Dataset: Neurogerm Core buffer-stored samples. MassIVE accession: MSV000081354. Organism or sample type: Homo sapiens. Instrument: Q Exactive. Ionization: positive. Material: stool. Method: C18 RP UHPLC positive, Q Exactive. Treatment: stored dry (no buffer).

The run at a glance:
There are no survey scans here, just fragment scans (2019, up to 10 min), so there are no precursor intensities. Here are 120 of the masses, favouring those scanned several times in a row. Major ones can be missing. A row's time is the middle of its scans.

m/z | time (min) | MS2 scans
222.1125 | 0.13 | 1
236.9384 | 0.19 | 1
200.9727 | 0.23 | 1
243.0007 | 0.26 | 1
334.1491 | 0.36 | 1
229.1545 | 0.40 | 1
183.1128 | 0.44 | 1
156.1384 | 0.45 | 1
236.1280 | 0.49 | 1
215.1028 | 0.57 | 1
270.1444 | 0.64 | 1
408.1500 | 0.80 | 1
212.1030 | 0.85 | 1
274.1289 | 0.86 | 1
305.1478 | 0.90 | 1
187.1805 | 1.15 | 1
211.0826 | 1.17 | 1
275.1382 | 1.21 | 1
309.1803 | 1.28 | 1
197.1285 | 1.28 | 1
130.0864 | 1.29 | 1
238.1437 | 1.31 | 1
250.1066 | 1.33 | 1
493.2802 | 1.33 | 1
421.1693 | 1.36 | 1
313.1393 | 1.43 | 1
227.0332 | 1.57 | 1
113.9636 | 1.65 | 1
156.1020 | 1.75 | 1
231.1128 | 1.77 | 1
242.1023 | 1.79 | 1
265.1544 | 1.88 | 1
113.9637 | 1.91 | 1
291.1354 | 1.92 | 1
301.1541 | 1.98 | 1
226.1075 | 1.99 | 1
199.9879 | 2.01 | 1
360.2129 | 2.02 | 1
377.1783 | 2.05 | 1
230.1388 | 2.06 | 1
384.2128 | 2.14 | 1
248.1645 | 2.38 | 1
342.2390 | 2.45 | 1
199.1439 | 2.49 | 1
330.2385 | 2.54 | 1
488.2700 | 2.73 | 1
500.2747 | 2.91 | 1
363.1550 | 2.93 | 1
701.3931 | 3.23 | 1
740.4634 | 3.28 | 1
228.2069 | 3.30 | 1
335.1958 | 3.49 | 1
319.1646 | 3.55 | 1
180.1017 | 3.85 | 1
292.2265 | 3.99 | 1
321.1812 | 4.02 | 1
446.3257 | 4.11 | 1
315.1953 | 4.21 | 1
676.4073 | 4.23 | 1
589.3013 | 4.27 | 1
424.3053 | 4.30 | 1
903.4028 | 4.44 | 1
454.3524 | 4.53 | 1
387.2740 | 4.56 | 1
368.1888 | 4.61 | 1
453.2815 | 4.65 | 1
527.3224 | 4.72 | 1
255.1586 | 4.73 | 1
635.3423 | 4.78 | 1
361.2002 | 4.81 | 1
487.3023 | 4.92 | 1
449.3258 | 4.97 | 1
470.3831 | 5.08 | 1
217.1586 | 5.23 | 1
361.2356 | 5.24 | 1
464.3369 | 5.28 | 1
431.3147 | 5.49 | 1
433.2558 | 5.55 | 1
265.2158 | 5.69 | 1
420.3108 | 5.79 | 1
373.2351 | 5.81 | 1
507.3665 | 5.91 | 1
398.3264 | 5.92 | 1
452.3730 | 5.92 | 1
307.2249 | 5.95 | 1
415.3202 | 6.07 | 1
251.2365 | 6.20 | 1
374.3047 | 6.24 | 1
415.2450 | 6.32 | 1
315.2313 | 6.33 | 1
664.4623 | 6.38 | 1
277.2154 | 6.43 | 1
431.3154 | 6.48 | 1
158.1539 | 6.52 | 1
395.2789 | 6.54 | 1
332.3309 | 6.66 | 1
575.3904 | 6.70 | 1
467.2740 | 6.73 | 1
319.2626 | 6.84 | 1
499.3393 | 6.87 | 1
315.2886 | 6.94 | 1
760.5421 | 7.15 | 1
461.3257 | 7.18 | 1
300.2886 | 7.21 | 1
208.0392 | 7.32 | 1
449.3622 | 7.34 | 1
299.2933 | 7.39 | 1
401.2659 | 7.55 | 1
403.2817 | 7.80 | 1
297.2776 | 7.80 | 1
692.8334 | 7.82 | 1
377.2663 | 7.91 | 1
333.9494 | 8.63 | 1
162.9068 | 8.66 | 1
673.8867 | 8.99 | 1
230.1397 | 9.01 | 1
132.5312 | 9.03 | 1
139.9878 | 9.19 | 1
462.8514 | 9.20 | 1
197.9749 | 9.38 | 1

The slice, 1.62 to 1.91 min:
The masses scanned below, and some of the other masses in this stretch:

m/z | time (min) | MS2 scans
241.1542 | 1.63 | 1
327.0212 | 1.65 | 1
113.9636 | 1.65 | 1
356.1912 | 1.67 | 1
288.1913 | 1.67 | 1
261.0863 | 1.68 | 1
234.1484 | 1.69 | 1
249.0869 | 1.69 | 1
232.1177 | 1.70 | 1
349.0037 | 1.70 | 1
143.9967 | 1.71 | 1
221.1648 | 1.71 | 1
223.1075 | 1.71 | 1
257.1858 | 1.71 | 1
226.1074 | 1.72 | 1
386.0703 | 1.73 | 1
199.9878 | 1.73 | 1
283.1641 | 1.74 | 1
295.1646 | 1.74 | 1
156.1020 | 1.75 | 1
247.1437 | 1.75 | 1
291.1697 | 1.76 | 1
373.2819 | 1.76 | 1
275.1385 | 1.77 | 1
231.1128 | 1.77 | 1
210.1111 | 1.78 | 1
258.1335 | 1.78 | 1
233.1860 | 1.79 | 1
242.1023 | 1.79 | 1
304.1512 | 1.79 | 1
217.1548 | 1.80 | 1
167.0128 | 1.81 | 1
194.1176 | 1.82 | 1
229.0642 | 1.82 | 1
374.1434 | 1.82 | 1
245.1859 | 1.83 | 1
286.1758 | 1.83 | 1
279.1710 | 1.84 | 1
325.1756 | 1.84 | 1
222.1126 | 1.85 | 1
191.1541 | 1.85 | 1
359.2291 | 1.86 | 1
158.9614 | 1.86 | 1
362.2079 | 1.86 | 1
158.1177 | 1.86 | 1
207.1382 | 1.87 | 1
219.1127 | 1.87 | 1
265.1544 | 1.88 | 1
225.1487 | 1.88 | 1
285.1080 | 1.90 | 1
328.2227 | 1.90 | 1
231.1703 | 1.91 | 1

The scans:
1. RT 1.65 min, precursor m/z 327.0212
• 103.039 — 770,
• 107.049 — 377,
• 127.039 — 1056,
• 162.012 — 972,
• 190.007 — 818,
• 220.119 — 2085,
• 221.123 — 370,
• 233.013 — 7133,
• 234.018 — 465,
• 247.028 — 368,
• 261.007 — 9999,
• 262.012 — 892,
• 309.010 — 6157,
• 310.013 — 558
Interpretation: Likely Hirudonucleodisulfide b, CSc1c(C(O)CO)sc2nc3[nH]c(=O)[nH]c(=O)c3nc12 (C11H10N4O4S2, [M+H]+). Confidence 0.70.
Ranked candidates for C11H10N4O4S2 [M+H]+: Hirudonucleodisulfide b, CSc1c(C(O)CO)sc2nc3[nH]c(=O)[nH]c(=O)c3nc12 0.70 | not listed 0.30
Peak formulas, by exact mass: 103.039 C4H7O3+ | 127.039 C6H7O3+ (loss of C5H4N4OS2) | 162.012 C7H4N3S+ (loss of C4H7NO4S) | 233.013 C9H5N4O2S+ (loss of C2H6O2S) | 309.010 C11H9N4O3S2+ (loss of H2O)

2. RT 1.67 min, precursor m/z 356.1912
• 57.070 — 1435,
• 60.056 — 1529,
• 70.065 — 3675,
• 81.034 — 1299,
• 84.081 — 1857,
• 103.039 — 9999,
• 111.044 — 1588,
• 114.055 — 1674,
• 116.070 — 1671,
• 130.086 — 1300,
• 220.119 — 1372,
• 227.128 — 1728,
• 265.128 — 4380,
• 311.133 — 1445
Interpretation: Mass differences fit C2H7N to 311.133, C3H9NO2 to 265.128. Ranked ion formulas (unconfirmed): C14H30NO9+, score 0.63. Assuming C14H30NO9+: assigned product ions: 311.133 C12H23O9+, 265.128 C11H21O7+, 227.128 C12H19O4+, 111.044 C6H7O2+, 103.039 C4H7O3+, 81.034 C5H5O+, 57.070 C4H9+. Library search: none.

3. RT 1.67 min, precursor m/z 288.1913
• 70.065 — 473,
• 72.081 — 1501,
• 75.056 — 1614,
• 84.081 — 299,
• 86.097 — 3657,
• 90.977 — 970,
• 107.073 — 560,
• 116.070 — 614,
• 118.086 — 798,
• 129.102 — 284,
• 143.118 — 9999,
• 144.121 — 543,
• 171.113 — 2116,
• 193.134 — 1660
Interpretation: C13H26N3O4+; most likely C13H25N3O4 as [M+H]+. No structure assigned. Confidence 0.96.
Ranked candidates for C13H25N3O4 [M+H]+: Gly-Ile-Val, CCC(C)C(NC(=O)CN)C(=O)NC(C(=O)O)C(C)C 0.23 | Gly-Leu-Val, CC(C)CC(NC(=O)CN)C(=O)NC(C(=O)O)C(C)C 0.07 | not listed 0.70
Peak formulas, by exact mass: 70.065 C4H8N+ | 72.081 C4H10N+ | 75.056 C2H7N2O+ | 86.097 C5H12N+ | 116.070 C5H10NO2+ (loss of C8H16N2O2) | 118.086 C5H12NO2+ (loss of C8H14N2O2) | 143.118 C7H15N2O+ (loss of C6H11NO3) | 171.113 C8H15N2O2+ (loss of C5H11NO2) | 193.134 C11H17N2O+

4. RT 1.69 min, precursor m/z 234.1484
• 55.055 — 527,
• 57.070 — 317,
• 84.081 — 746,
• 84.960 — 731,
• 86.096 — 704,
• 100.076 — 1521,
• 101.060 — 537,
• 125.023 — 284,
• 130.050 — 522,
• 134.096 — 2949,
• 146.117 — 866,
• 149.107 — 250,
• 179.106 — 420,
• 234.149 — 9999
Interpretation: The ion is C14H20NO2+. Confidence 0.94.
Peak formulas, by exact mass: 55.055 C4H7+ (loss of C10H13NO2) | 57.070 C4H9+ (loss of C10H11NO2) | 84.081 C5H10N+ (loss of C9H10O2) | 86.096 C5H12N+ (loss of C9H8O2) | 100.076 C5H10NO+ (loss of C9H10O) | 101.060 C5H9O2+ (loss of C9H11N) | 134.096 C9H12N+ (loss of C5H8O2) | 146.117 C7H16NO2+ (loss of C7H4) | 179.106 C11H15O2+ (loss of C3H5N) | 234.149 C14H20NO2+ (precursor)

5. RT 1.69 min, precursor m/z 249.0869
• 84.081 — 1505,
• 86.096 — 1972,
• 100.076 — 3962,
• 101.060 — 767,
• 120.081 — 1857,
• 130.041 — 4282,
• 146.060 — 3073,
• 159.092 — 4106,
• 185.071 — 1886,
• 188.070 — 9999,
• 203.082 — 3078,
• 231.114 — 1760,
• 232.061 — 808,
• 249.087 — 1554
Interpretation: Tentatively 2-(carboxyamino)-3-(1H-indol-3-yl)propanoic acid, O=C(O)NC(Cc1c[nH]c2ccccc12)C(=O)O (C12H12N2O4, [M+H]+). Confidence 0.61. Likely class: Carboxylic acids and derivatives.
Ranked candidates for C12H12N2O4 [M+H]+: 2-(carboxyamino)-3-(1H-indol-3-yl)propanoic acid, O=C(O)NC(Cc1c[nH]c2ccccc12)C(=O)O 0.61 | not listed 0.39
Peak formulas, by exact mass: 101.060 C5H9O2+ (loss of C7H4N2O2) | 120.081 C8H10N+ (loss of C4H3NO4) | 130.041 C9H6O+• | 146.060 C9H8NO+ (loss of C3H5NO3) | 159.092 C10H11N2+ (loss of C2H2O4) | 185.071 C11H9N2O+ (loss of CH2O2 + H2O) | 188.070 C11H10NO2+ (loss of CH3NO2) | 203.082 C11H11N2O2+ (loss of CH2O2) | 232.061 C12H10NO4+ (loss of NH3) | 249.087 C12H13N2O4+ (precursor)

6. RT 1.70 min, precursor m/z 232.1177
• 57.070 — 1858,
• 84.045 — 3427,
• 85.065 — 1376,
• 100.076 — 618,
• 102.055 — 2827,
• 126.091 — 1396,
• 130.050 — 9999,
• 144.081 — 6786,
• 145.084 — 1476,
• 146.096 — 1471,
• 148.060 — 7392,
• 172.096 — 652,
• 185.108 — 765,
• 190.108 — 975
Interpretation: C10H18NO5+; most likely C10H17NO5 as [M+H]+. No structure assigned. Confidence 0.95.
Ranked candidates for C10H17NO5 [M+H]+: CC(C)CC(=O)NC(CCC(=O)O)C(=O)O 0.19 | Glu-C5:0, CCCCC(=O)NC(CCC(=O)O)C(=O)O (in silico) 0.06 | not listed 0.75
Peak formulas, by exact mass: 57.070 C4H9+ (loss of C6H9NO5) | 84.045 C4H6NO+ (loss of C6H12O4) | 85.065 C5H9O+ (loss of C5H9NO4) | 100.076 C5H10NO+ (loss of C5H8O4) | 102.055 C4H8NO2+ (loss of C6H10O3) | 126.091 C7H12NO+ (loss of C3H6O4) | 130.050 C5H8NO3+ (loss of C5H10O2) | 148.060 C5H10NO4+ (loss of C5H8O) | 172.096 C8H14NO3+ (loss of C2H4O2) | 190.108 C8H16NO4+ (loss of C2H2O)

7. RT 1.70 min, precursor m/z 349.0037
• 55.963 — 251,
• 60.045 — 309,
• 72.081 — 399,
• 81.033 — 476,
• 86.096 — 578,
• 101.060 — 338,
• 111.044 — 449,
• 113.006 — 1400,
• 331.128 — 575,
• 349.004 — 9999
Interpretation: Elutes with scan 1, and the two masses fit one molecule, C11H10N4O4S2, as [M+H]+ there and [M+Na]+ here. Tentatively Hirudonucleodisulfide b, CSc1c(C(O)CO)sc2nc3[nH]c(=O)[nH]c(=O)c3nc12 (C11H10N4O4S2, [M+Na]+). Another ion of the same compound would help confirm this. Confidence 0.51.
Peak formulas, by exact mass: 60.045 C2H6NO+ | 81.033 C5H5O+ | 111.044 C6H7O2+ | 113.006 C5H5OS+ | 349.004 C11H10N4NaO4S2+ (precursor)

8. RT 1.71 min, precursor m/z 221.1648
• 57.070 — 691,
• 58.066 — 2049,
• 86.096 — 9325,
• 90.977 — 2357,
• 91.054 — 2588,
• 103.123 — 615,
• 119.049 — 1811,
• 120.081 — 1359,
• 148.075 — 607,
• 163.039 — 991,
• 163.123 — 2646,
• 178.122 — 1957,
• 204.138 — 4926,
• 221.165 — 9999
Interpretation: C13H21N2O+; most likely C13H20N2O as [M+H]+. No structure assigned. Confidence 0.95. Likely class: Benzene and substituted derivatives.
Ranked candidates for C13H20N2O [M+H]+: N-(5-aminopentyl)-2-phenylacetamide, NCCCCCNC(=O)Cc1ccccc1 (in silico) 0.20 | not listed 0.80
Peak formulas, by exact mass: 57.070 C4H9+ (loss of C9H12N2O) | 58.066 C3H8N+ (loss of C10H13NO) | 86.096 C5H12N+ (loss of C8H9NO) | 91.054 C7H7+ (loss of C6H14N2O) | 103.123 C5H15N2+ (loss of C8H6O) | 119.049 C8H7O+ (loss of C5H14N2) | 120.081 C8H10N+ (loss of C5H11NO) | 148.075 C9H10NO+ (loss of C4H11N) | 163.123 C10H15N2+ (loss of C3H6O) | 178.122 C11H16NO+ (loss of C2H5N) | 204.138 C13H18NO+ (loss of NH3) | 221.165 C13H21N2O+ (precursor)

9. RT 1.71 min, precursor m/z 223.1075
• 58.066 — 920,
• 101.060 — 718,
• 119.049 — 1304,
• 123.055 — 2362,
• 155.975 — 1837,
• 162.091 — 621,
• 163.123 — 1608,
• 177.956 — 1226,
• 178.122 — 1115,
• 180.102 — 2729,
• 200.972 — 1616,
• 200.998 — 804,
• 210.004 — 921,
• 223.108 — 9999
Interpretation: C11H15N2O3+; most likely C11H15N2O3 as [M]+. No structure assigned. Confidence 0.84.
Ranked candidates for C11H15N2O3 [M]+: 5-(3-carbamoylpyridin-1-ium-1-yl)pentanoic acid, NC(=O)c1ccc[n+](CCCCC(=O)O)c1 0.51 | 5-(4-carbamoylpyridin-1-ium-1-yl)pentanoic acid, NC(=O)c1cc[n+](CCCCC(=O)O)cc1 0.06 | not listed 0.43
Peak formulas, by exact mass: 58.066 C3H8N+ (loss of C8H7NO3) | 101.060 C5H9O2+ (loss of C6H6N2O) | 119.049 C8H7O+ (loss of C3H8N2O2) | 123.055 C6H7N2O+ (loss of C5H8O2) | 162.091 C10H12NO+ (loss of CH3NO2) | 180.102 C10H14NO2+ (loss of HNCO) | 223.108 C11H15N2O3+ (precursor)

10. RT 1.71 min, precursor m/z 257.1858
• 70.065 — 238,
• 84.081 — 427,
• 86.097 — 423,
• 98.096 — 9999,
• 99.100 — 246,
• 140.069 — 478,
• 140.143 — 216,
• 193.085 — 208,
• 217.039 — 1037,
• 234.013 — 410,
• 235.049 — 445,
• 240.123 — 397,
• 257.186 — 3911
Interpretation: C13H25N2O3+; most likely C13H24N2O3 as [M+H]+. No structure assigned. Confidence 0.94. Likely class: Carboxylic acids and derivatives.
Peak formulas, by exact mass: 84.081 C5H10N+ (loss of C8H15NO3) | 86.097 C5H12N+ (loss of C8H13NO3) | 98.096 C6H12N+ (loss of C7H13NO3) | 257.186 C13H25N2O3+ (precursor)

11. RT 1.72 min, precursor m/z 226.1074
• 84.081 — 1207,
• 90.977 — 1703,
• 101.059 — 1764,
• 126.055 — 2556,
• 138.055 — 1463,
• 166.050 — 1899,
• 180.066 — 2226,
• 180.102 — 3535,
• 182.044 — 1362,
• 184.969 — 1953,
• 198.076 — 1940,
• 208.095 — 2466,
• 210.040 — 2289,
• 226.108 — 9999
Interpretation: C11H16NO4+; most likely C11H15NO4 as [M+H]+. No structure assigned. Confidence 0.91.
Peak formulas, by exact mass: 84.081 C5H10N+ (loss of C6H6O4) | 101.059 C5H9O2+ (loss of C6H7NO2) | 126.055 C6H8NO2+ (loss of C5H8O2) | 138.055 C7H8NO2+ (loss of C4H8O2) | 166.050 C8H8NO3+ (loss of C3H8O) | 180.066 C9H10NO3+ (loss of C2H6O) | 180.102 C10H14NO2+ (loss of CH2O2) | 182.044 C8H8NO4+ (loss of C3H8) | 198.076 C9H12NO4+ (loss of C2H4) | 226.108 C11H16NO4+ (precursor)

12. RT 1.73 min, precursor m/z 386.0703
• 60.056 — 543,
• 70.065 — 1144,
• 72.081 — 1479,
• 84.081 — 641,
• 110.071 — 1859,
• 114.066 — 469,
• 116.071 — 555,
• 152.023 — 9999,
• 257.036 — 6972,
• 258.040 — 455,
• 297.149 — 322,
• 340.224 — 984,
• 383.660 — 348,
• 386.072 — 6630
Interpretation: Small ions: 116.071 C5H10NO2+, 84.081 C5H10N+, 72.081 C4H10N+, 70.065 C4H8N+. Ranked ion formulas (unconfirmed): C16H15ClF2N3O4+, score 0.13. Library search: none.

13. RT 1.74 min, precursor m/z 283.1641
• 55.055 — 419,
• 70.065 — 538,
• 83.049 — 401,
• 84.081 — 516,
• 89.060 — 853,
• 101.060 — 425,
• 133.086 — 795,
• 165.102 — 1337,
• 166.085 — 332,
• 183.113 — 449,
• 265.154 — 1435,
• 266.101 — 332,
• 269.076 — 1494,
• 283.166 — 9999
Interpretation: Mass differences fit H2O to 265.154. Small ions: 165.102 C9H13N2O+, 89.060 C4H9O2+, 84.081 C5H10N+, 83.049 C5H7O+, 70.065 C4H8N+, 55.055 C4H7+. Formula: undetermined. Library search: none.

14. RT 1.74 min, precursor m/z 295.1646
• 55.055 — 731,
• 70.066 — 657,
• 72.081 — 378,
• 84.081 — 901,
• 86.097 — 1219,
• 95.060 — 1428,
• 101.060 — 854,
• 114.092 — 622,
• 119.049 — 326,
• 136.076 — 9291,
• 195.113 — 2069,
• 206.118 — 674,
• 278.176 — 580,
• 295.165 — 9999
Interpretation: C15H23N2O4+; most likely C15H22N2O4 as [M+H]+. No structure assigned. Confidence 0.95. Likely class: Carboxylic acids and derivatives.
Ranked candidates for C15H22N2O4 [M+H]+: H-Tyr-Ile-OH, CCC(C)C(NC(=O)C(N)Cc1ccc(O)cc1)C(=O)O 0.15 | H-Tyr-Leu-OH, CC(C)CC(NC(=O)C(N)Cc1ccc(O)cc1)C(=O)O 0.09 | not listed 0.76
Peak formulas, by exact mass: 55.055 C4H7+ | 70.066 C4H8N+ | 72.081 C4H10N+ | 84.081 C5H10N+ | 86.097 C5H12N+ | 95.060 C5H7N2+ | 101.060 C5H9O2+ (loss of C10H14N2O2) | 114.092 C6H12NO+ (loss of C9H11NO3) | 136.076 C8H10NO+ (loss of C7H13NO3) | 195.113 C10H15N2O2+ (loss of C5H8O2) | 206.118 C12H16NO2+ (loss of C3H7NO2) | 295.165 C15H23N2O4+ (precursor)

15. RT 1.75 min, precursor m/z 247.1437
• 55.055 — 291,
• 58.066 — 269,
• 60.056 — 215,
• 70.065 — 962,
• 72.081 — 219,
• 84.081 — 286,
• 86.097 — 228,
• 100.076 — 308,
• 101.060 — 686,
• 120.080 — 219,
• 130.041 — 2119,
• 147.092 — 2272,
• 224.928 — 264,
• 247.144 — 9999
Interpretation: Best ion formula, uncertain: C14H19N2O2+. Confidence 0.80.
Peak formulas, by exact mass: 55.055 C4H7+ (loss of C10H12N2O2) | 58.066 C3H8N+ (loss of C11H11NO2) | 70.065 C4H8N+ (loss of C10H11NO2) | 72.081 C4H10N+ (loss of C10H9NO2) | 84.081 C5H10N+ (loss of C9H9NO2) | 86.097 C5H12N+ (loss of C9H7NO2) | 100.076 C5H10NO+ (loss of C9H9NO) | 101.060 C5H9O2+ (loss of C9H10N2) | 120.080 C8H10N+ (loss of C6H9NO2) | 130.041 C9H6O+• | 147.092 C9H11N2+ (loss of C5H8O2) | 247.144 C14H19N2O2+ (precursor)

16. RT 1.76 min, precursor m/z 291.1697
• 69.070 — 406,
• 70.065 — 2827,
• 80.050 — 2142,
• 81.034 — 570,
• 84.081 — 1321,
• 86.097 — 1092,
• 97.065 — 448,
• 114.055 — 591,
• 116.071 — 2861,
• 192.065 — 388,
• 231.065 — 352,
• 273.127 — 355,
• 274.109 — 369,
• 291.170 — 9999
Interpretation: C16H23N2O3+; most likely C16H23N2O3 as [M]+. No structure assigned. Confidence 0.80. Likely class: Carboxylic acids and derivatives.
Ranked candidates for C16H23N2O3 [M]+: O=C(O)C1CCCN1C(=O)CCCCC[n+]1ccccc1 (in silico) 0.22 | not listed 0.78
Peak formulas, by exact mass: 69.070 C5H9+ | 70.065 C4H8N+ | 80.050 C5H6N+ | 81.034 C5H5O+ | 84.081 C5H10N+ | 86.097 C5H12N+ | 97.065 C6H9O+ (loss of C10H14N2O2) | 114.055 C5H8NO2+ (loss of C11H15NO) | 116.071 C5H10NO2+ (loss of C11H13NO) | 192.065 C10H10NO3+ (loss of C6H13N) | 291.170 C16H23N2O3+ (precursor)

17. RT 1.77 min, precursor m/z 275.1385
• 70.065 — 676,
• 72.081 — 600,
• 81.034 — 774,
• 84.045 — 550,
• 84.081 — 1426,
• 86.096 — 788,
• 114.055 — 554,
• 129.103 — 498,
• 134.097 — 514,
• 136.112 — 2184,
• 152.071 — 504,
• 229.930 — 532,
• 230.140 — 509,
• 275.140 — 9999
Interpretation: Best ion formula, uncertain: C15H19N2O3+. Confidence 0.80.
Peak formulas, by exact mass: 70.065 C4H8N+ | 72.081 C4H10N+ | 81.034 C5H5O+ (loss of C10H14N2O2) | 84.045 C4H6NO+ (loss of C11H13NO2) | 84.081 C5H10N+ (loss of C10H9NO3) | 86.096 C5H12N+ (loss of C10H7NO3) | 114.055 C5H8NO2+ (loss of C10H11NO) | 129.103 C6H13N2O+ (loss of C9H6O2) | 134.097 C9H12N+ (loss of C6H7NO3) | 136.112 C9H14N+ (loss of C6H5NO3) | 152.071 C8H10NO2+ (loss of C7H9NO) | 275.140 C15H19N2O3+ (precursor)

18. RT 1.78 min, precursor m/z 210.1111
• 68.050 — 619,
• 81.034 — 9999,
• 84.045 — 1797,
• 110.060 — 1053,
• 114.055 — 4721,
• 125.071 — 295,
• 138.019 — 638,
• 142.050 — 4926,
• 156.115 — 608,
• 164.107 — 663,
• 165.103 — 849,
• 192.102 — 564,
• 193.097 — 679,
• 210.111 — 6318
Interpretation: The ion is C11H16NO3+. Confidence 0.99.
Peak formulas, by exact mass: 68.050 C4H6N+ (loss of C7H10O3) | 81.034 C5H5O+ (loss of C6H11NO2) | 84.045 C4H6NO+ (loss of C7H10O2) | 110.060 C6H8NO+ (loss of C5H8O2) | 114.055 C5H8NO2+ (loss of C6H8O) | 138.019 C6H4NO3+ (loss of C5H12) | 142.050 C6H8NO3+ (loss of C5H8) | 164.107 C10H14NO+ (loss of CH2O2) | 192.102 C11H14NO2+ (loss of H2O) | 210.111 C11H16NO3+ (precursor)

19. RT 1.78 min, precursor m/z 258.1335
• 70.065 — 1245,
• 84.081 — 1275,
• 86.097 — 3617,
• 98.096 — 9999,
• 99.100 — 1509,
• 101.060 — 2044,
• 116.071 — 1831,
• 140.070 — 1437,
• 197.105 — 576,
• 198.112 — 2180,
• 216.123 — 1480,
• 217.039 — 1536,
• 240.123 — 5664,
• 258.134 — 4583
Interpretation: The ion is C12H20NO5+. Confidence 0.98.
Peak formulas, by exact mass: 70.065 C4H8N+ (loss of C8H12O5) | 84.081 C5H10N+ (loss of C7H10O5) | 86.097 C5H12N+ (loss of C7H8O5) | 98.096 C6H12N+ (loss of C6H8O5) | 101.060 C5H9O2+ (loss of C7H11NO3) | 116.071 C5H10NO2+ (loss of C7H10O3) | 140.070 C7H10NO2+ (loss of C5H10O3) | 198.112 C10H16NO3+ (loss of C2H4O2) | 216.123 C10H18NO4+ (loss of C2H2O) | 240.123 C12H18NO4+ (loss of H2O) | 258.134 C12H20NO5+ (precursor)

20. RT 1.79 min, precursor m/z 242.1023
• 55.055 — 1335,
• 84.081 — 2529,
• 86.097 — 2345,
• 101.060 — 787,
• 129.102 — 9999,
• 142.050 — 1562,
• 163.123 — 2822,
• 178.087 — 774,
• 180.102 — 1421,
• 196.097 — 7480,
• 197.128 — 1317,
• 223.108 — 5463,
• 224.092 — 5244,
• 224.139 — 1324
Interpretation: Best ion formula, uncertain: C11H16NO5+. Confidence 0.80.
Peak formulas, by exact mass: 55.055 C4H7+ (loss of C7H9NO5) | 84.081 C5H10N+ (loss of C6H6O5) | 86.097 C5H12N+ (loss of C6H4O5) | 101.060 C5H9O2+ (loss of C6H7NO3) | 142.050 C6H8NO3+ (loss of C5H8O2) | 178.087 C10H12NO2+ (loss of CH2O2 + H2O) | 180.102 C10H14NO2+ (loss of CH2O3) | 196.097 C10H14NO3+ (loss of CH2O2) | 224.092 C11H14NO4+ (loss of H2O)

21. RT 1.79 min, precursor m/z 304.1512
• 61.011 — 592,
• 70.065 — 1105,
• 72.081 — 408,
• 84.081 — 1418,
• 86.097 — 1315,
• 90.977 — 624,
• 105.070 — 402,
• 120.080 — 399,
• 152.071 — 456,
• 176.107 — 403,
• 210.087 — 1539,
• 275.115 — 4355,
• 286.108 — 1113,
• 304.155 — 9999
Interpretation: Small ions: 152.071 C8H10NO2+, 120.080 C8H10N+, 105.070 C8H9+, 86.097 C5H12N+, 84.081 C5H10N+, 72.081 C4H10N+, 70.065 C4H8N+. Formula: undetermined. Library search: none.

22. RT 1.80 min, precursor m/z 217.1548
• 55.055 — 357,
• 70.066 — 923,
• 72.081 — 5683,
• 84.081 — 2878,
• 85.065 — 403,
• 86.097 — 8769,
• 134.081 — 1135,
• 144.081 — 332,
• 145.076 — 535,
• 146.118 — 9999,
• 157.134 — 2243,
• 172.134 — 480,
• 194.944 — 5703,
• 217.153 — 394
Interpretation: C10H21N2O3+; most likely C10H20N2O3 as [M+H]+. No structure assigned. Confidence 0.89. Likely class: Carboxylic acids and derivatives.
Peak formulas, by exact mass: 70.066 C4H8N+ (loss of C6H13NO3) | 72.081 C4H10N+ (loss of C6H11NO3) | 84.081 C5H10N+ (loss of C5H11NO3) | 85.065 C5H9O+ (loss of C5H12N2O2) | 86.097 C5H12N+ (loss of C5H9NO3) | 134.081 C5H12NO3+ (loss of C5H9N) | 146.118 C7H16NO2+ (loss of C3H5NO) | 157.134 C8H17N2O+ (loss of C2H4O2) | 172.134 C9H18NO2+ (loss of CH3NO) | 217.153 C10H21N2O3+ (precursor)

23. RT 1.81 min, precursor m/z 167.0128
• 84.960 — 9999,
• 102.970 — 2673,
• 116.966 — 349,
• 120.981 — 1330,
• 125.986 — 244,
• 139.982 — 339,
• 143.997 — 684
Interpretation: Reads as inorganic or metal-containing ion. Confidence 0.80.

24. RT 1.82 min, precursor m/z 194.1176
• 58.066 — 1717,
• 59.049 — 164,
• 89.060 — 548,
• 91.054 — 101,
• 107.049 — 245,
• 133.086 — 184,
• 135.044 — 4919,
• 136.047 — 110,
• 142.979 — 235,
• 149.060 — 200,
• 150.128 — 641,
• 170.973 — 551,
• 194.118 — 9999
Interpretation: Tentatively (4-carboxyphenyl)methyl-trimethylazanium, C[N+](C)(C)Cc1ccc(C(=O)O)cc1 (C11H16NO2, [M]+). Confidence 0.54.
Ranked candidates for C11H16NO2 [M]+: (4-carboxyphenyl)methyl-trimethylazanium, C[N+](C)(C)Cc1ccc(C(=O)O)cc1 0.54 | (3-carboxyphenyl)methyl-trimethylazanium, C[N+](C)(C)Cc1cccc(C(=O)O)c1 0.06 | not listed 0.40
Peak formulas, by exact mass: 58.066 C3H8N+ (loss of C8H8O2) | 107.049 C7H7O+ (loss of C4H9NO) | 135.044 C8H7O2+ (loss of C3H9N) | 149.060 C9H9O2+ (loss of C2H7N) | 150.128 C10H16N+ (loss of CO2) | 194.118 C11H16NO2+ (precursor)

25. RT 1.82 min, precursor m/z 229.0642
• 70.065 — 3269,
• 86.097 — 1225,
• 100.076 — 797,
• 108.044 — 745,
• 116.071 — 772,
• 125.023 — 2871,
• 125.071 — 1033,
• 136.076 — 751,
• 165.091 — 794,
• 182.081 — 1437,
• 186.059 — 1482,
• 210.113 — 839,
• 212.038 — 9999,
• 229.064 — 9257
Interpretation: The ion is C9H13N2O3S+. Confidence 0.99.
Peak formulas, by exact mass: 70.065 C4H8N+ (loss of C5H5NO3S) | 100.076 C5H10NO+ (loss of C4H3NO2S) | 108.044 C6H6NO+ (loss of C3H7NO2S) | 116.071 C5H10NO2+ (loss of C4H3NOS) | 125.023 C6H5O3+ (loss of C3H8N2S) | 125.071 C6H9N2O+ (loss of C3H4O2S) | 136.076 C8H10NO+ (loss of CH3NO2S) | 182.081 C9H12NO3+ (loss of HNS) | 186.059 C8H12NO2S+ (loss of HNCO) | 212.038 C9H10NO3S+ (loss of NH3) | 229.064 C9H13N2O3S+ (precursor)

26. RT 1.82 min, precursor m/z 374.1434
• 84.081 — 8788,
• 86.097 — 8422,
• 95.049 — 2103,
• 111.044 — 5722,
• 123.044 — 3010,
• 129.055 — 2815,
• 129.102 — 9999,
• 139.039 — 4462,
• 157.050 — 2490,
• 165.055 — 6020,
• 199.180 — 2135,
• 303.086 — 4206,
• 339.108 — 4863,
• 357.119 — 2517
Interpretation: The ion is C16H24NO9+. Confidence 1.00.
Peak formulas, by exact mass: 95.049 C6H7O+ | 111.044 C6H7O2+ | 123.044 C7H7O2+ | 129.055 C6H9O3+ | 139.039 C7H7O3+ | 157.050 C7H9O4+ | 165.055 C9H9O3+ | 303.086 C16H15O6+ | 339.108 C16H19O8+ (loss of H2O + NH3) | 357.119 C16H21O9+ (loss of NH3)

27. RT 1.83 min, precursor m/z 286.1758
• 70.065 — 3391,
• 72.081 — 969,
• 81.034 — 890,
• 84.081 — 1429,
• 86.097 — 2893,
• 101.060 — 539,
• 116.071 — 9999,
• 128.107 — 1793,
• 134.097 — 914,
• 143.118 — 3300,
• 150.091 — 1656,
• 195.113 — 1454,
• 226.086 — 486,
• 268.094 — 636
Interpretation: C13H24N3O4+; most likely C13H23N3O4 as [M+H]+. No structure assigned. Confidence 0.95. Likely class: Carboxylic acids and derivatives.
Ranked candidates for C13H23N3O4 [M+H]+: Gly-Ile-Pro, CCC(C)C(NC(=O)CN)C(=O)N1CCCC1C(=O)O 0.33 | CC(C)CC(N)C(=O)NCC(=O)N1CCCC1C(=O)O 0.04 | Gly-Leu-Pro, CC(C)CC(NC(=O)CN)C(=O)N1CCCC1C(=O)O 0.04 | not listed 0.59
Peak formulas, by exact mass: 70.065 C4H8N+ | 72.081 C4H10N+ | 81.034 C5H5O+ | 84.081 C5H10N+ | 86.097 C5H12N+ | 101.060 C5H9O2+ (loss of C8H15N3O2) | 116.071 C5H10NO2+ (loss of C8H14N2O2) | 128.107 C7H14NO+ (loss of C6H10N2O3) | 134.097 C9H12N+ (loss of C4H12N2O4) | 143.118 C7H15N2O+ (loss of C6H9NO3) | 150.091 C9H12NO+ (loss of C4H12N2O3) | 195.113 C10H15N2O2+ (loss of C3H9NO2)

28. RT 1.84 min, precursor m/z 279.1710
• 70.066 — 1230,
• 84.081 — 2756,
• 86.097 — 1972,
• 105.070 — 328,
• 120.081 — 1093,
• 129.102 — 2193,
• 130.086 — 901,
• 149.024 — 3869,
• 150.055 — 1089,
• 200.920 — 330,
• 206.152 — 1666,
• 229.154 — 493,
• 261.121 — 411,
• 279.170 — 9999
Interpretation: Small ions: 120.081 C8H10N+, 105.070 C8H9+, 86.097 C5H12N+, 84.081 C5H10N+, 70.066 C4H8N+. Ranked ion formulas (unconfirmed): C15H23N2O3+, score 0.25. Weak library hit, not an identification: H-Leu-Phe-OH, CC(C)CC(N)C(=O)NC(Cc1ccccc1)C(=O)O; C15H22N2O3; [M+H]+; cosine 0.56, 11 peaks.

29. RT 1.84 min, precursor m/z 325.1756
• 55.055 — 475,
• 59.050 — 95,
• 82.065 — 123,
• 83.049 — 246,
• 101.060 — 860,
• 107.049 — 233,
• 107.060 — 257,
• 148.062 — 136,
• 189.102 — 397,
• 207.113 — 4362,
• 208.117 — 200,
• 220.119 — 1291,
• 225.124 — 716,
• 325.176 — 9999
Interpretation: Best ion formula, uncertain: C16H25N2O5+. Another ion of the same compound would help confirm this. Confidence 0.63.
Peak formulas, by exact mass: 55.055 C4H7+ | 83.049 C5H7O+ | 101.060 C5H9O2+ | 107.049 C7H7O+ | 107.060 C6H7N2+ | 189.102 C11H13N2O+ (loss of C5H12O4) | 207.113 C11H15N2O2+ (loss of C5H10O3) | 220.119 C12H16N2O2+• | 225.124 C11H17N2O3+ (loss of C5H8O2) | 325.176 C16H25N2O5+ (precursor)

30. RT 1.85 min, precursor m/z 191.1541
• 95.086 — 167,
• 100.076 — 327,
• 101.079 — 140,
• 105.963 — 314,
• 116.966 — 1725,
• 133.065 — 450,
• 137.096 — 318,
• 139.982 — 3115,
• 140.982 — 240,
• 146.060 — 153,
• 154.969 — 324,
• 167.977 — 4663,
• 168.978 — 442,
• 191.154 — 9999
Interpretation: Best ion formula, uncertain: C12H19N2+. Another ion of the same compound would help confirm this.

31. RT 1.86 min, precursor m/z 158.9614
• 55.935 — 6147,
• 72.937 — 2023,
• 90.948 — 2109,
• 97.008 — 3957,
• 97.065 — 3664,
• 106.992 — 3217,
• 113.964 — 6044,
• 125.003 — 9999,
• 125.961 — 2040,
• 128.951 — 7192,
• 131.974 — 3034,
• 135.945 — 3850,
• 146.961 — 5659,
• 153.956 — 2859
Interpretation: Reads as salt cluster ion. Confidence 0.80.

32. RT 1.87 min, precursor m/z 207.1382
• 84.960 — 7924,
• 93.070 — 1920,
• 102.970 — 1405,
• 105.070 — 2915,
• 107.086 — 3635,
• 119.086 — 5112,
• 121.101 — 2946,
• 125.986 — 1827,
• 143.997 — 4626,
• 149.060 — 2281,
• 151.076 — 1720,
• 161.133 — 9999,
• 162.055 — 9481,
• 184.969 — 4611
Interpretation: The ion is C13H19O2+. Confidence 0.94.
Ranked candidates for C13H18O2 [M+H]+: 1,12-dimethyl-10-oxatricyclo[7.2.1.02,7]dodec-7-en-11-one, CC1C2C=C3CCCCC3C1(C)C(=O)O2 0.10 | C=C1C(=O)OC2(C)CC3C(CC12)C3(C)C 0.05 | Arteannuin a, CC1=CCC2C(C)CCC3C(=O)OC1C32 0.03 | not listed 0.82
Peak formulas, by exact mass: 93.070 C7H9+ (loss of C6H10O2) | 105.070 C8H9+ (loss of C5H10O2) | 107.086 C8H11+ (loss of C5H8O2) | 119.086 C9H11+ (loss of C4H8O2) | 121.101 C9H13+ (loss of C4H6O2) | 149.060 C9H9O2+ (loss of C4H10) | 151.076 C9H11O2+ (loss of C4H8) | 161.133 C12H17+ (loss of CH2O2)

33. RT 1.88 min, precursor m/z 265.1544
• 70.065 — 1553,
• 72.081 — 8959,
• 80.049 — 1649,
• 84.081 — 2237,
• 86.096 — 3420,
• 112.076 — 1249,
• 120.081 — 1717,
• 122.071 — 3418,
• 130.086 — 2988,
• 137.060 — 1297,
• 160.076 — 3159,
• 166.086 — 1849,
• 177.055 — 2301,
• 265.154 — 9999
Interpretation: C14H21N2O3+; most likely C14H20N2O3 as [M+H]+. No structure assigned. Confidence 0.91.
Ranked candidates for C14H20N2O3 [M+H]+: Valylphenylalanine, CC(C)C(N)C(=O)NC(Cc1ccccc1)C(=O)O 0.16 | not listed 0.84
Peak formulas, by exact mass: 70.065 C4H8N+ (loss of C10H13NO3) | 72.081 C4H10N+ (loss of C10H11NO3) | 80.049 C5H6N+ (loss of C9H15NO3) | 84.081 C5H10N+ (loss of C9H11NO3) | 86.096 C5H12N+ (loss of C9H9NO3) | 112.076 C6H10NO+ (loss of C8H11NO2) | 120.081 C8H10N+ (loss of C6H11NO3) | 130.086 C6H12NO2+ (loss of C8H9NO) | 137.060 C8H9O2+ (loss of C6H12N2O) | 160.076 C10H10NO+ (loss of C4H11NO2) | 166.086 C9H12NO2+ (loss of C5H9NO) | 177.055 C10H9O3+ (loss of C4H12N2) | 265.154 C14H21N2O3+ (precursor)

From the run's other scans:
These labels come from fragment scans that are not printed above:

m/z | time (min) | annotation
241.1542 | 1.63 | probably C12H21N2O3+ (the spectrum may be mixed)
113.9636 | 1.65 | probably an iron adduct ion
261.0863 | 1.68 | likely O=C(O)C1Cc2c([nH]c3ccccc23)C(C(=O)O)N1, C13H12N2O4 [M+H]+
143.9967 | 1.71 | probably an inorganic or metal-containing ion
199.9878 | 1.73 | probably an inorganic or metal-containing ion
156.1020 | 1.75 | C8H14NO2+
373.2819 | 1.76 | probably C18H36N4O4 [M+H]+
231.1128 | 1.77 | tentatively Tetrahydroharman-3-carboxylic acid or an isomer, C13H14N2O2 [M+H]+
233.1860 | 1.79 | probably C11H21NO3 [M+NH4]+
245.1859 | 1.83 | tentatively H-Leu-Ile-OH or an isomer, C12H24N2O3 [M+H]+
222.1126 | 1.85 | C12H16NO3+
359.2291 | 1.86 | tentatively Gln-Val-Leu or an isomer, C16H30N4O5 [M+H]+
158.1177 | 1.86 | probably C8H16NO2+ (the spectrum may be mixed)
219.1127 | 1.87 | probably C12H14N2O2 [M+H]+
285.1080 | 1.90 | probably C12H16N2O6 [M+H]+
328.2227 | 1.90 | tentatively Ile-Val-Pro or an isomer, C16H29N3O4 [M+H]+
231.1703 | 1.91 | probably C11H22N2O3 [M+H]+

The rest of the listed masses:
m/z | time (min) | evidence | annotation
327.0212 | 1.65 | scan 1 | likely Hirudonucleodisulfide b, C11H10N4O4S2 [M+H]+
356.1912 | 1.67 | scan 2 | unlabelled
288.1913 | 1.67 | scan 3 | probably C13H25N3O4 [M+H]+
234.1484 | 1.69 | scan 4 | C14H20NO2+
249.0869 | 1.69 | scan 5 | tentatively 2-(carboxyamino)-3-(1H-indol-3-yl)propanoic acid, C12H12N2O4 [M+H]+
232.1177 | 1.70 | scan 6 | probably C10H17NO5 [M+H]+
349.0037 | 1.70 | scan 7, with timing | probably [M+Na]+ of the molecule that gives 327.0212 (likely Hirudonucleodisulfide b)
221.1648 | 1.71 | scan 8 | probably C13H20N2O [M+H]+
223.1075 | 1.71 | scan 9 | probably C11H15N2O3 [M]+
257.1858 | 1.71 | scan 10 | probably C13H24N2O3 [M+H]+
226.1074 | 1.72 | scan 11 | probably C11H15NO4 [M+H]+
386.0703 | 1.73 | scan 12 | unlabelled
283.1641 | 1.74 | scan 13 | unlabelled
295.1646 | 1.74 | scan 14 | probably C15H22N2O4 [M+H]+
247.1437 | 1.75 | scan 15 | tentatively C14H19N2O2+
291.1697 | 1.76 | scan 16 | probably C16H23N2O3 [M]+
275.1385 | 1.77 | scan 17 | tentatively C15H19N2O3+
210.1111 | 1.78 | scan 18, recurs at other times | C11H16NO3+ (perhaps background, or a peak's tail)
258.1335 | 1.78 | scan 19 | C12H20NO5+
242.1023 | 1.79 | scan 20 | tentatively C11H16NO5+
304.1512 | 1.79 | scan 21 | unlabelled
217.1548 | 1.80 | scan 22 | probably C10H20N2O3 [M+H]+
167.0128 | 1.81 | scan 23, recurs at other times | probably an inorganic or metal-containing ion (perhaps background, or a peak's tail)
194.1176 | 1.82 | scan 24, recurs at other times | tentatively (4-carboxyphenyl)methyl-trimethylazanium, C11H16NO2 [M]+, usually a lab contaminant (perhaps background, or a peak's tail)
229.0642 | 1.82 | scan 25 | C9H13N2O3S+
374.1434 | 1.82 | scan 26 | C16H24NO9+
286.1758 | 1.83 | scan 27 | probably C13H23N3O4 [M+H]+
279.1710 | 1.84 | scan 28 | unlabelled
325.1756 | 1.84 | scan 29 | tentatively C16H25N2O5+
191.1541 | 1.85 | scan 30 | tentatively C12H19N2+
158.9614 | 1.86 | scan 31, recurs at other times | probably a salt cluster ion (perhaps background, or a peak's tail)
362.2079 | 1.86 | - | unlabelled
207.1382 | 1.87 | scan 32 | C13H19O2+
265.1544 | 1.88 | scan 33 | probably C14H20N2O3 [M+H]+
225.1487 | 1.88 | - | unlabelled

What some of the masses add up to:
- At 1.65 min, 2 masses probably come from one molecule, likely Hirudonucleodisulfide b (C11H10N4O4S2): 327.0212 [M+H]+ and 349.0037 [M+Na]+.